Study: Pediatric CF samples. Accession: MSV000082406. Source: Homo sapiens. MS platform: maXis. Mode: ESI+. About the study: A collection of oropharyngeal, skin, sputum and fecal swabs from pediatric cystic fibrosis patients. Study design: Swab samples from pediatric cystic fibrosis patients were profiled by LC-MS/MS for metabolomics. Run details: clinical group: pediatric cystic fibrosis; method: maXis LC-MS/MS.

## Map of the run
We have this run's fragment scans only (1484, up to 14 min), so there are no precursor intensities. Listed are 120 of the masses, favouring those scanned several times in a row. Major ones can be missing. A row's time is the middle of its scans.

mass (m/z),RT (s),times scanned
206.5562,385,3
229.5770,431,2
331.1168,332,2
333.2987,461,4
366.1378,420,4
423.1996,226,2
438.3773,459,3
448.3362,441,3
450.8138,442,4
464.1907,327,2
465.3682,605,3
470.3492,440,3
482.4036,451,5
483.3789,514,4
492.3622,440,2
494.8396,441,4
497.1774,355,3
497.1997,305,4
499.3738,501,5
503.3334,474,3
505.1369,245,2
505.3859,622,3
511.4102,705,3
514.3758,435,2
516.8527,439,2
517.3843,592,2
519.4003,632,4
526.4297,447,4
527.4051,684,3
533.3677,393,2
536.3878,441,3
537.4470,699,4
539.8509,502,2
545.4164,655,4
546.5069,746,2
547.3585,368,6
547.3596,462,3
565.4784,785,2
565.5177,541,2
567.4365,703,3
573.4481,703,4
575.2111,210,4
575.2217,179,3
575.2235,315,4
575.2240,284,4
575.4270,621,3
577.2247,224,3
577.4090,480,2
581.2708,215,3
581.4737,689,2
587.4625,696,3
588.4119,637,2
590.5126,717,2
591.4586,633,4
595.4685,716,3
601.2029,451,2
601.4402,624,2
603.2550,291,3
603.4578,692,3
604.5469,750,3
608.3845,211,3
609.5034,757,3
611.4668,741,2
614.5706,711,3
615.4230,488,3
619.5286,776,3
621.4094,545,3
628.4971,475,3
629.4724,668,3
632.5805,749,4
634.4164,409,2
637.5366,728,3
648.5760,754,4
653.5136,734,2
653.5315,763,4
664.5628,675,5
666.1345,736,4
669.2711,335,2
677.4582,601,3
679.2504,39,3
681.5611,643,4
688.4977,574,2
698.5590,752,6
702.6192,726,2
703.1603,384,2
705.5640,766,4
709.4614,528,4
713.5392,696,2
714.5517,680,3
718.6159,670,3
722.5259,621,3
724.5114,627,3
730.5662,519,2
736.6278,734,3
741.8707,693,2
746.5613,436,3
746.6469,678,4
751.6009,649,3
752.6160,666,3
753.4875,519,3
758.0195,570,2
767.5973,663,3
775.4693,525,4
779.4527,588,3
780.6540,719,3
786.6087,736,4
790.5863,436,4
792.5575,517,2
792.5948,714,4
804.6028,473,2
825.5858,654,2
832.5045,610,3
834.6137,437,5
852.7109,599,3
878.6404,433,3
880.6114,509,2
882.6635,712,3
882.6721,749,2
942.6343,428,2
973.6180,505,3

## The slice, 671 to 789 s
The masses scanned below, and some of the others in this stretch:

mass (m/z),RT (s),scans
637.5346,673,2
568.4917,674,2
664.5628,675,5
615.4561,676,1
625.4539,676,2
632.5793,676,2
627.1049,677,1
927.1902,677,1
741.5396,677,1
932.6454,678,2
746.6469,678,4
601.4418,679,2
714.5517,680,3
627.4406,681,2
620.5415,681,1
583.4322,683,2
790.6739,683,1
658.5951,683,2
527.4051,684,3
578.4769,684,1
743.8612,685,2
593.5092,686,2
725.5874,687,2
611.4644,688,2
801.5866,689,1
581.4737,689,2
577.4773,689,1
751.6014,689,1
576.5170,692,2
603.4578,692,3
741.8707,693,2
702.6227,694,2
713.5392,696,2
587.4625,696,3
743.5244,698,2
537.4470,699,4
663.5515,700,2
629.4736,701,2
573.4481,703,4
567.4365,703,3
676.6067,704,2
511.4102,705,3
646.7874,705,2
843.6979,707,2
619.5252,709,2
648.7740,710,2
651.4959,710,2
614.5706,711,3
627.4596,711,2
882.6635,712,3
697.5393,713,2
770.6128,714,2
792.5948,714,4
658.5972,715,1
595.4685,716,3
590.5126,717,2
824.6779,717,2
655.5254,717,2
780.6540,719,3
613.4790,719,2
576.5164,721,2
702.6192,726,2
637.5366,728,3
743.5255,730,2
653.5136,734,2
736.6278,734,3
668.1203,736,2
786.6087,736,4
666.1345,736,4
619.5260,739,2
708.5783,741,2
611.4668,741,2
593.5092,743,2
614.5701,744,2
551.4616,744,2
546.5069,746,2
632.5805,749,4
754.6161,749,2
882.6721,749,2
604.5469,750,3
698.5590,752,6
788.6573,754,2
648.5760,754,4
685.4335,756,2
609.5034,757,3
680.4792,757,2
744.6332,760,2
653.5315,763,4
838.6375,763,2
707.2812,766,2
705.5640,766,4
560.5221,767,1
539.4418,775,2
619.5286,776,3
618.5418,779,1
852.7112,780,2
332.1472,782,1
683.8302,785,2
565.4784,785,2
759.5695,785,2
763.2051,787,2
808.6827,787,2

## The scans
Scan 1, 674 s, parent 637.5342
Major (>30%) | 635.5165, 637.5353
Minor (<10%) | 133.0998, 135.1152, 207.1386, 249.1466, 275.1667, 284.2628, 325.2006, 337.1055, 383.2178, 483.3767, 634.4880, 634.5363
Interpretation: Best ion formula, uncertain: C39H73O6+. This scan alone may not settle the call.

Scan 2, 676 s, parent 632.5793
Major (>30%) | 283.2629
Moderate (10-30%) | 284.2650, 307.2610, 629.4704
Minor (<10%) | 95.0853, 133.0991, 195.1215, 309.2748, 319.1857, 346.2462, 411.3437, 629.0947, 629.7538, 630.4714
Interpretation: Likely formula C37H74O6 ([M+NH4]+, ion C37H78NO6+). Confidence 0.72.

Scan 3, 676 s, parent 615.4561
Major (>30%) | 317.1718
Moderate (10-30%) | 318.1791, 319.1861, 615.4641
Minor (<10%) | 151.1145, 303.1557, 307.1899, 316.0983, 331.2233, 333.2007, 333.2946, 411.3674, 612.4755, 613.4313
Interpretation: Best ion formula, uncertain: C36H64NaO6+. This scan alone may not settle the call. Confidence 0.69.

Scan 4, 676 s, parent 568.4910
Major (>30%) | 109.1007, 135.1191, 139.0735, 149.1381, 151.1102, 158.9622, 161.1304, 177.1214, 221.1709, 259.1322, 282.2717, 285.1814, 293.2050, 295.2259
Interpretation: Best ion formula, uncertain: C34H66NO5+. Much of the strong signal is not assigned to this ion.

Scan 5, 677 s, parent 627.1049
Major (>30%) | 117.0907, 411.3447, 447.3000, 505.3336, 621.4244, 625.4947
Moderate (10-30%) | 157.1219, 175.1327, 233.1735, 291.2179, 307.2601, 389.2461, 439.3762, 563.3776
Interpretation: Low-mass fragments fit 157.1219 C9H17O2+, 117.0907 C6H13O2+.

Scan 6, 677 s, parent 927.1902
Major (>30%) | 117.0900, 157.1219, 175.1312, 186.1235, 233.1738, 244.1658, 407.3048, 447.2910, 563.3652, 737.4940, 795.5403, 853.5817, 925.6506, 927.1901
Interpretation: Low-mass fragments fit 157.1219 C9H17O2+.

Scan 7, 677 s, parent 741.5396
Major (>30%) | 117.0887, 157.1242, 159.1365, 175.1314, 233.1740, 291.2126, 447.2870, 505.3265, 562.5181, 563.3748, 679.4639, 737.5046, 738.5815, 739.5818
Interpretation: No annotation.

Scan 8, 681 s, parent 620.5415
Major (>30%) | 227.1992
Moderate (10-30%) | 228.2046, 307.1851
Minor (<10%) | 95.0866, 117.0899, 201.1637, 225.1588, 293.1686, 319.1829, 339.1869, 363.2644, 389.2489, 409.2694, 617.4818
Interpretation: Best ion formula, uncertain: C35H74NO7+. This scan alone may not settle the call. Confidence 0.56.
Possible structures for C35H70O7 [M+NH4]+ (probability):
  31% CCCCCCCCCCCCCOCCOCCOCCOCCOCCOC(=O)CCCCCCCCCCC
  69% something else

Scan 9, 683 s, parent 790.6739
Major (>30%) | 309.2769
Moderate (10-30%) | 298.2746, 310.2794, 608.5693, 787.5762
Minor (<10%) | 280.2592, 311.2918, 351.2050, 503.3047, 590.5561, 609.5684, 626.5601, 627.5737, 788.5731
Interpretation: Likely formula C45H88O9 ([M+NH4]+, ion C45H92NO9+). This scan alone may not settle the call. Confidence 0.74.
Possible structures for C45H88O9 [M+NH4]+ (probability):
  15% CCCCCCCCC=CCCCCCCCC(=O)OCCOCCOCCOCCOCCOCCOCCOCCCCCCCCCCCCC (in silico)
  85% something else

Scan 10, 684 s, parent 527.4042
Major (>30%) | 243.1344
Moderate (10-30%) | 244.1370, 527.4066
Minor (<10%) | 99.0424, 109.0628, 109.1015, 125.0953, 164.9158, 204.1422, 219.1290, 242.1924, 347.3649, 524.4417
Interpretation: Best ion formula, uncertain: C29H55N2O6+. This scan alone may not settle the call. Confidence 0.71.

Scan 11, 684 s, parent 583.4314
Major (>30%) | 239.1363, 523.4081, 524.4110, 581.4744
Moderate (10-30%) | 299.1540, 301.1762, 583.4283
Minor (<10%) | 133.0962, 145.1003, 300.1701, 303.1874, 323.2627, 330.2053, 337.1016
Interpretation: Best ion formula, uncertain: C35H60NaO5+. Much of the strong signal is not assigned to this ion.

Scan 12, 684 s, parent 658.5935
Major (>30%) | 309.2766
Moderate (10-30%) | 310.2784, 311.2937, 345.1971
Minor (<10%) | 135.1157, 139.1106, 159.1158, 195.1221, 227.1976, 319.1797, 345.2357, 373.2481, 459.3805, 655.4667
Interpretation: Tentative formulas, best first: C39H80NO6+, score 0.25.

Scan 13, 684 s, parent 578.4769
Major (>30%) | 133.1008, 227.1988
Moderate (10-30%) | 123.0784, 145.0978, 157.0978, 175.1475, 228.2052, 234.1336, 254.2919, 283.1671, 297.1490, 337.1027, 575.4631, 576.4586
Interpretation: Best ion formula, uncertain: C35H64NO5+. Confidence 0.73.

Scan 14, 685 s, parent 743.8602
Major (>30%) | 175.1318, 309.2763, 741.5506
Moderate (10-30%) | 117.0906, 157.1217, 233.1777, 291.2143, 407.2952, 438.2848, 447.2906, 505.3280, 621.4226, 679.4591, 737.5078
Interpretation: Low-mass fragments fit 117.0906 C6H13O2+.

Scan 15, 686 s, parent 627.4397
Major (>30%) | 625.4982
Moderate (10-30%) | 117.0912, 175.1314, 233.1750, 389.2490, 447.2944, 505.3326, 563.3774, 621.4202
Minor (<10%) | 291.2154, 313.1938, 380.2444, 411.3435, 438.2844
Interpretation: Low-mass fragments fit 117.0912 C6H13O2+.

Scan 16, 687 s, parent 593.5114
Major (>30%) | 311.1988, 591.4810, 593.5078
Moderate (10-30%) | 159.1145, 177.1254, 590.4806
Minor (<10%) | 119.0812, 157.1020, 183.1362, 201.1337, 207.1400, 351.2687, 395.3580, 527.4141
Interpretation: Best ion formula, uncertain: C35H70NaO5+. Another ion of the same compound would help confirm this.

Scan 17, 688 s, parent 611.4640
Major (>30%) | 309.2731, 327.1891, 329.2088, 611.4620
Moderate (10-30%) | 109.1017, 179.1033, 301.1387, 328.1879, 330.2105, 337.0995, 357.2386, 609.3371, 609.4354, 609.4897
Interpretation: Low-mass fragments fit 109.1017 C8H13+.

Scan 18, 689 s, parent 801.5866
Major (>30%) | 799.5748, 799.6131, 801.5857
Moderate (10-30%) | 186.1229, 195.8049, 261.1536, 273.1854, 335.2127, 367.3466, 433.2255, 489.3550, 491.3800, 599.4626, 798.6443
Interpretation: Unassigned.

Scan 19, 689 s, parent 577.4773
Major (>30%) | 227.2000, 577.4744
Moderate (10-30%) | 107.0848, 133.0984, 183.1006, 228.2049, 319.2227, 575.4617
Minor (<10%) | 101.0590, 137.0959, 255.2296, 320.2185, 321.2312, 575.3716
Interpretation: Tentative formulas, best first: C31H65N2O7+, score 0.08. Low-mass fragments fit 137.0959 C9H13O+, 107.0848 C8H11+.

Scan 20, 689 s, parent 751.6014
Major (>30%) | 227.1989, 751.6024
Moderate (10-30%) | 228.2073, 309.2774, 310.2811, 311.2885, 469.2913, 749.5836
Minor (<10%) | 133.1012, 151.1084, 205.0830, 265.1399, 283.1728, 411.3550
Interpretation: Low-mass fragments fit 133.1012 C10H13+.

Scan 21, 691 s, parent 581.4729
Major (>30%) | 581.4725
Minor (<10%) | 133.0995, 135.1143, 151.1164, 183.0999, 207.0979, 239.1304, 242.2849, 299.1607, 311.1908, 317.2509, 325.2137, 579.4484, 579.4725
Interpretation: Best ion formula, uncertain: C33H66NaO6+. Another ion of the same compound would help confirm this.

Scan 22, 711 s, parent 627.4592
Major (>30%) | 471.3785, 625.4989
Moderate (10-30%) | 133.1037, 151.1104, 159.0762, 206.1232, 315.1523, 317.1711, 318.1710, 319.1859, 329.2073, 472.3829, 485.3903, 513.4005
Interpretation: Low-mass fragments fit 159.0762 C6H11N2O3+.

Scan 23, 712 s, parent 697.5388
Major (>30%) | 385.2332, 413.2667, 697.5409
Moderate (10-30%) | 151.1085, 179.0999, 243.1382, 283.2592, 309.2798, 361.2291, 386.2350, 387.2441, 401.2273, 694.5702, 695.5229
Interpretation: Best ion formula, uncertain: C44H73O6+. This scan alone may not settle the call.

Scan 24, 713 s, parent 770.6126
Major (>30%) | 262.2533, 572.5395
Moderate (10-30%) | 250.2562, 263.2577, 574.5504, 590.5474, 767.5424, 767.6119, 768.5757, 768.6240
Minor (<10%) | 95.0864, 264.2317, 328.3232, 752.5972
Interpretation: Likely formula C44H83NO9 ([M+H]+, ion C44H84NO9+). Confidence 0.98. Class: Sphingolipids.

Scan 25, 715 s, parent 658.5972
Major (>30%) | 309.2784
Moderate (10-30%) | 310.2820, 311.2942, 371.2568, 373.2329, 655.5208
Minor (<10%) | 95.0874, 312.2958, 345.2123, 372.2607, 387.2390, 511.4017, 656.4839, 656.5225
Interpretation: Tentative formulas, best first: C39H80NO6+, score 0.15.

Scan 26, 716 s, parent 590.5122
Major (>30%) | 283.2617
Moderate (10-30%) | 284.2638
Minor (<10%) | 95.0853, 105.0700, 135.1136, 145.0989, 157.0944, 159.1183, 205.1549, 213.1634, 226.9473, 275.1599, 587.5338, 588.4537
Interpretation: Best ion formula, uncertain: C37H68NO4+. Confidence 0.52.
Possible structures for C37H64O4 [M+NH4]+ (probability):
  17% CCC=CCC=CCC=CCC=CCCCCCCC(=O)OC(CCCCCCCC)CCCCCCCC(=O)O
  4% CCCCCC=CCC=CCC=CCC=CCCCCCC(=O)OC(CCCCCCC)CCCCCCC(=O)O
  4% CCCCCC=CCC=CCC=CCC=CCCCCCC(=O)OC(CCCCC)CCCCCCCCC(=O)O
  75% something else

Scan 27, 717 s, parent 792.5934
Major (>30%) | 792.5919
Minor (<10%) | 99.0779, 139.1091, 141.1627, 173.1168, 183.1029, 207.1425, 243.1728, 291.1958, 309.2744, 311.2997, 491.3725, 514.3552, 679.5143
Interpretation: Comes out with scan 24, and the two masses fit one molecule, C44H83NO9, as [M+H]+ there and [M+Na]+ here. Tentatively the lipid HexCer 38:2;O3 (C44H83NO9, [M+Na]+). Another ion of the same compound would help confirm this. Confidence 0.56.

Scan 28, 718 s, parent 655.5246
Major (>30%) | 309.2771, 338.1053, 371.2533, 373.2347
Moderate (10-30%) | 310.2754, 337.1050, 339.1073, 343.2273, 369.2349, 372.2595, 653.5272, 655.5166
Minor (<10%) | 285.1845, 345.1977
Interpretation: Best ion formula, uncertain: C42H71O5+. This scan alone may not settle the call.

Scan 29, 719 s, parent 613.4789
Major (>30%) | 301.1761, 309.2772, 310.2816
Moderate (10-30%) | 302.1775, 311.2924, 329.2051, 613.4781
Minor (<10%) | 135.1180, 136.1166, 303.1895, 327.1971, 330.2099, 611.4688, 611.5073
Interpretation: Best ion formula, uncertain: C39H65O5+. This scan alone may not settle the call.

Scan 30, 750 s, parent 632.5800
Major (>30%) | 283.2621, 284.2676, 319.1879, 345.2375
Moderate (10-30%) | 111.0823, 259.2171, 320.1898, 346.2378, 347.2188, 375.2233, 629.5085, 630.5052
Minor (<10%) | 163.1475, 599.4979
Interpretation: The ion is C37H78NO6+. This scan alone may not settle the call.

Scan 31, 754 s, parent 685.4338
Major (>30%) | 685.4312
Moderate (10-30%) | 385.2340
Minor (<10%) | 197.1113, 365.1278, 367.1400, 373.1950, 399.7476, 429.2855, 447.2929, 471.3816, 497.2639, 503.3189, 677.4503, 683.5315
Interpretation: The ion is C42H63NaO4P+. Another ion of the same compound would help confirm this.

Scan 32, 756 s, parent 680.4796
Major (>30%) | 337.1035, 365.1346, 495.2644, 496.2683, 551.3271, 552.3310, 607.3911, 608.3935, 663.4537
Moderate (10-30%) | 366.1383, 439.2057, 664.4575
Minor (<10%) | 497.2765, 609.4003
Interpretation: Likely Tris(2,4-di-tert-butylphenyl)phosphate, CC(C)(C)c1ccc(OP(=O)(Oc2ccc(C(C)(C)C)cc2C(C)(C)C)Oc2ccc(C(C)(C)C)cc2C(C)(C)C)c(C(C)(C)C)c1 (C42H63O4P, [M+NH4]+). Confidence 0.75. Class: Organic phosphoric acids and derivatives. This scan alone may not settle the call.
Possible structures for C42H63O4P [M+NH4]+ (probability):
  75% Tris(2,4-di-tert-butylphenyl)phosphate, CC(C)(C)c1ccc(OP(=O)(Oc2ccc(C(C)(C)C)cc2C(C)(C)C)Oc2ccc(C(C)(C)C)cc2C(C)(C)C)c(C(C)(C)C)c1
  25% something else

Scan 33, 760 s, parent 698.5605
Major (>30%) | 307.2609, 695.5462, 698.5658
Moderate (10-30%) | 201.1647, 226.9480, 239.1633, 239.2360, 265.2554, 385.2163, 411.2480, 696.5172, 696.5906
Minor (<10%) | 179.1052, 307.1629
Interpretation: No confident match or formula.

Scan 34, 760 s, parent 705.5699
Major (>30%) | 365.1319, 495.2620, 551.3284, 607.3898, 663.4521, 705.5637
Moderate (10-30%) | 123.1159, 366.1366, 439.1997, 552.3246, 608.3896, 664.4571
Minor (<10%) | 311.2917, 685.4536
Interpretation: Low-mass fragments fit 123.1159 C9H15+.

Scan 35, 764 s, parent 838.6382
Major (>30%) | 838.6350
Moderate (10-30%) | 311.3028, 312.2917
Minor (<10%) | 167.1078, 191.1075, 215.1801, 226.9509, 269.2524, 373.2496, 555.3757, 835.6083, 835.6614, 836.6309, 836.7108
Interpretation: Best ion formula, uncertain: C46H89NNaO10+. Another ion of the same compound would help confirm this.

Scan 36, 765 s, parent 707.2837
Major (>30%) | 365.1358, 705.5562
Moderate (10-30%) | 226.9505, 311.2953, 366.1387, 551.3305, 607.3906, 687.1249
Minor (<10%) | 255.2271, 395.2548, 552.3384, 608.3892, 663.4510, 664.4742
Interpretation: Best ion formula, uncertain: C40H44NaO10+. This scan alone may not settle the call.

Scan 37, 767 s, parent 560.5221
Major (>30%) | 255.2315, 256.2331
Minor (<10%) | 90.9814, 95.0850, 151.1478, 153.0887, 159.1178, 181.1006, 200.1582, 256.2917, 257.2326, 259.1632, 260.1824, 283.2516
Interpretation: Likely formula C33H66O5 ([M+NH4]+, ion C33H70NO5+). This scan alone may not settle the call. Confidence 0.75.

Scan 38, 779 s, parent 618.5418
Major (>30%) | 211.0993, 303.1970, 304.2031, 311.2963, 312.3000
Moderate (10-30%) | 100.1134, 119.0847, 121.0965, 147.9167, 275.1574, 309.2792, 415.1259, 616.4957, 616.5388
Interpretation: Low-mass fragments fit 121.0965 C4H13N2O2+, 119.0847 C9H11+.

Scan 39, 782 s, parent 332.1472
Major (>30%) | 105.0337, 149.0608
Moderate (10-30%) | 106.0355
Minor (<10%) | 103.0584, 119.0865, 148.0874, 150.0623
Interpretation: The ion is C18H22NO5+. This scan alone may not settle the call.

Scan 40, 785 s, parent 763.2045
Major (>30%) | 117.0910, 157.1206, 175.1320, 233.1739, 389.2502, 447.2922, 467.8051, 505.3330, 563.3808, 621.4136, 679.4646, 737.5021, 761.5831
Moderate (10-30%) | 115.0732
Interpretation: Low-mass fragments fit 117.0910 C6H13O2+.

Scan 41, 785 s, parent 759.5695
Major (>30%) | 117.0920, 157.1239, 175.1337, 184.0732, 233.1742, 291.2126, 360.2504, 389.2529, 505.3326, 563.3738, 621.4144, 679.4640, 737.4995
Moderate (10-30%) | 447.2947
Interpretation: Best ion formula, uncertain: C42H81NO8P+. The selected precursor is its M+1 isotope peak.

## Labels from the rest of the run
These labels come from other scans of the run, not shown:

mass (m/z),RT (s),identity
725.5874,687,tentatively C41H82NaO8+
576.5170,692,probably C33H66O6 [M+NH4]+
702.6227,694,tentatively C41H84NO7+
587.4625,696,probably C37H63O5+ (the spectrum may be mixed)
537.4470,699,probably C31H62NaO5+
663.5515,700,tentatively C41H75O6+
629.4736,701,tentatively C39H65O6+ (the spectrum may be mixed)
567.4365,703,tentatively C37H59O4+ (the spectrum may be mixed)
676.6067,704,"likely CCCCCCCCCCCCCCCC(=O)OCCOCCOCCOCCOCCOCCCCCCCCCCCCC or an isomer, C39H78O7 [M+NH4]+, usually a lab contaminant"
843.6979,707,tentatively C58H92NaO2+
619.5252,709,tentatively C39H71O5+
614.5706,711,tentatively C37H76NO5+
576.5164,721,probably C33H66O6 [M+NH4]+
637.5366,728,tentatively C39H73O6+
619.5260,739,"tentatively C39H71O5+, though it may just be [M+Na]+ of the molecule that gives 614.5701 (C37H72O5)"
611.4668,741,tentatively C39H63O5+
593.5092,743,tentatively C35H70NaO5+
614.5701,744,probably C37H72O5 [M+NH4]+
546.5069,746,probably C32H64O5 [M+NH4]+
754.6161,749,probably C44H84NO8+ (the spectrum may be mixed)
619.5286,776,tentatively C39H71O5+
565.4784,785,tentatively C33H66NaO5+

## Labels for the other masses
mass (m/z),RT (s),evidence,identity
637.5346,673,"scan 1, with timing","tentatively C39H73O6+, though it may just be [M+Na]+ of the molecule that gives 632.5793 (C37H74O6)"
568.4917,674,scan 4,tentatively C34H66NO5+ (the spectrum may be mixed)
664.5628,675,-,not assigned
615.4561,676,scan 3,tentatively C36H64NaO6+
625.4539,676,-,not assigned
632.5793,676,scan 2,probably C37H74O6 [M+NH4]+
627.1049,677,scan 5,not assigned
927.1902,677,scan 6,not assigned
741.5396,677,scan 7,not assigned
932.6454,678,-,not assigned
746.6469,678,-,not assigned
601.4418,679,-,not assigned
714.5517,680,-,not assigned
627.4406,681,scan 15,not assigned
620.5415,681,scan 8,tentatively C35H74NO7+
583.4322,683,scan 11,tentatively C35H60NaO5+ (the spectrum may be mixed)
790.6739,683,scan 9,probably C45H88O9 [M+NH4]+
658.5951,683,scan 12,not assigned
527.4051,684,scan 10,tentatively C29H55N2O6+
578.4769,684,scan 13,tentatively C35H64NO5+
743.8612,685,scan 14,not assigned
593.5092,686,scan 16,tentatively C35H70NaO5+
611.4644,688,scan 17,not assigned
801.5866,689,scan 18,not assigned
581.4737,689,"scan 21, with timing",probably [M+Na]+ of the molecule that gives 576.5170 (C33H66O6)
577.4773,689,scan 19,not assigned
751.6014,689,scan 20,not assigned
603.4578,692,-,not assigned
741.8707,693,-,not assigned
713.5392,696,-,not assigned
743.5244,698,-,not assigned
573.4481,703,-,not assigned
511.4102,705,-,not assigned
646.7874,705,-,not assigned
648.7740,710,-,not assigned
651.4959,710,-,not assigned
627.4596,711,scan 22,not assigned
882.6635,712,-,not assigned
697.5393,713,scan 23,tentatively C44H73O6+
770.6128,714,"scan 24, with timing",probably [M+H]+ of the molecule that gives 792.5948 (tentatively HexCer 38:2;O3)
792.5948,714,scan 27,"tentatively HexCer 38:2;O3, C44H83NO9 [M+Na]+"
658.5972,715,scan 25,not assigned
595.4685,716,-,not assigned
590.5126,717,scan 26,tentatively C37H68NO4+
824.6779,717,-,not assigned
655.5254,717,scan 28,tentatively C42H71O5+
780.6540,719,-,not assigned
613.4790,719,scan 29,tentatively C39H65O5+
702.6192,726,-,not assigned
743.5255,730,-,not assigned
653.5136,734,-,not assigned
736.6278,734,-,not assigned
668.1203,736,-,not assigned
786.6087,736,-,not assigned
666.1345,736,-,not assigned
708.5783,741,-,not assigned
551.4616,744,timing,probably [M+Na]+ of the molecule that gives 546.5069 (C32H64O5)
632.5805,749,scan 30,probably C37H78NO6+
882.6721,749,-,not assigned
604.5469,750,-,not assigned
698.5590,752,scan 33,not assigned
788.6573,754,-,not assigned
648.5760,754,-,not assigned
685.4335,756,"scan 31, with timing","probably [M+Na]+ of the molecule that gives 680.4792 (likely Tris(2,4-di-tert-butylphenyl)phosphate), usually a lab contaminant"
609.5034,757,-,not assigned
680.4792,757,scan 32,"likely Tris(2,4-di-tert-butylphenyl)phosphate, C42H63O4P [M+NH4]+, usually a lab contaminant"
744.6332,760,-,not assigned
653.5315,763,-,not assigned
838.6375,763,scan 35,tentatively C46H89NNaO10+
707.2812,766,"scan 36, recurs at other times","tentatively C40H44NaO10+ (perhaps background, or a peak's tail)"
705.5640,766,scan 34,not assigned
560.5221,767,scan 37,probably C33H66O5 [M+NH4]+
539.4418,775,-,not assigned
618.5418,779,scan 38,not assigned
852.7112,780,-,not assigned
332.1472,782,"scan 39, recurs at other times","probably C18H22NO5+ (perhaps background, or a peak's tail)"
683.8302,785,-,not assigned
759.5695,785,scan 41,perhaps an isotope peak of C42H81NO8P+
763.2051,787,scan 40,not assigned
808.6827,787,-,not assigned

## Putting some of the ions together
- At 692 s, 2 masses probably come from one molecule, C33H66O6: 576.5170 [M+NH4]+ and 581.4737 [M+Na]+.
- At 714 s, 2 masses probably come from one molecule, tentatively HexCer 38:2;O3 (C44H83NO9): 792.5948 [M+Na]+ and 770.6128 [M+H]+.
- At 746 s, 2 masses probably come from one molecule, C32H64O5: 546.5069 [M+NH4]+ and 551.4616 [M+Na]+.
- At 757 s, 2 masses probably come from one molecule, likely Tris(2,4-di-tert-butylphenyl)phosphate (C42H63O4P), usually a lab contaminant: 680.4792 [M+NH4]+ and 685.4335 [M+Na]+.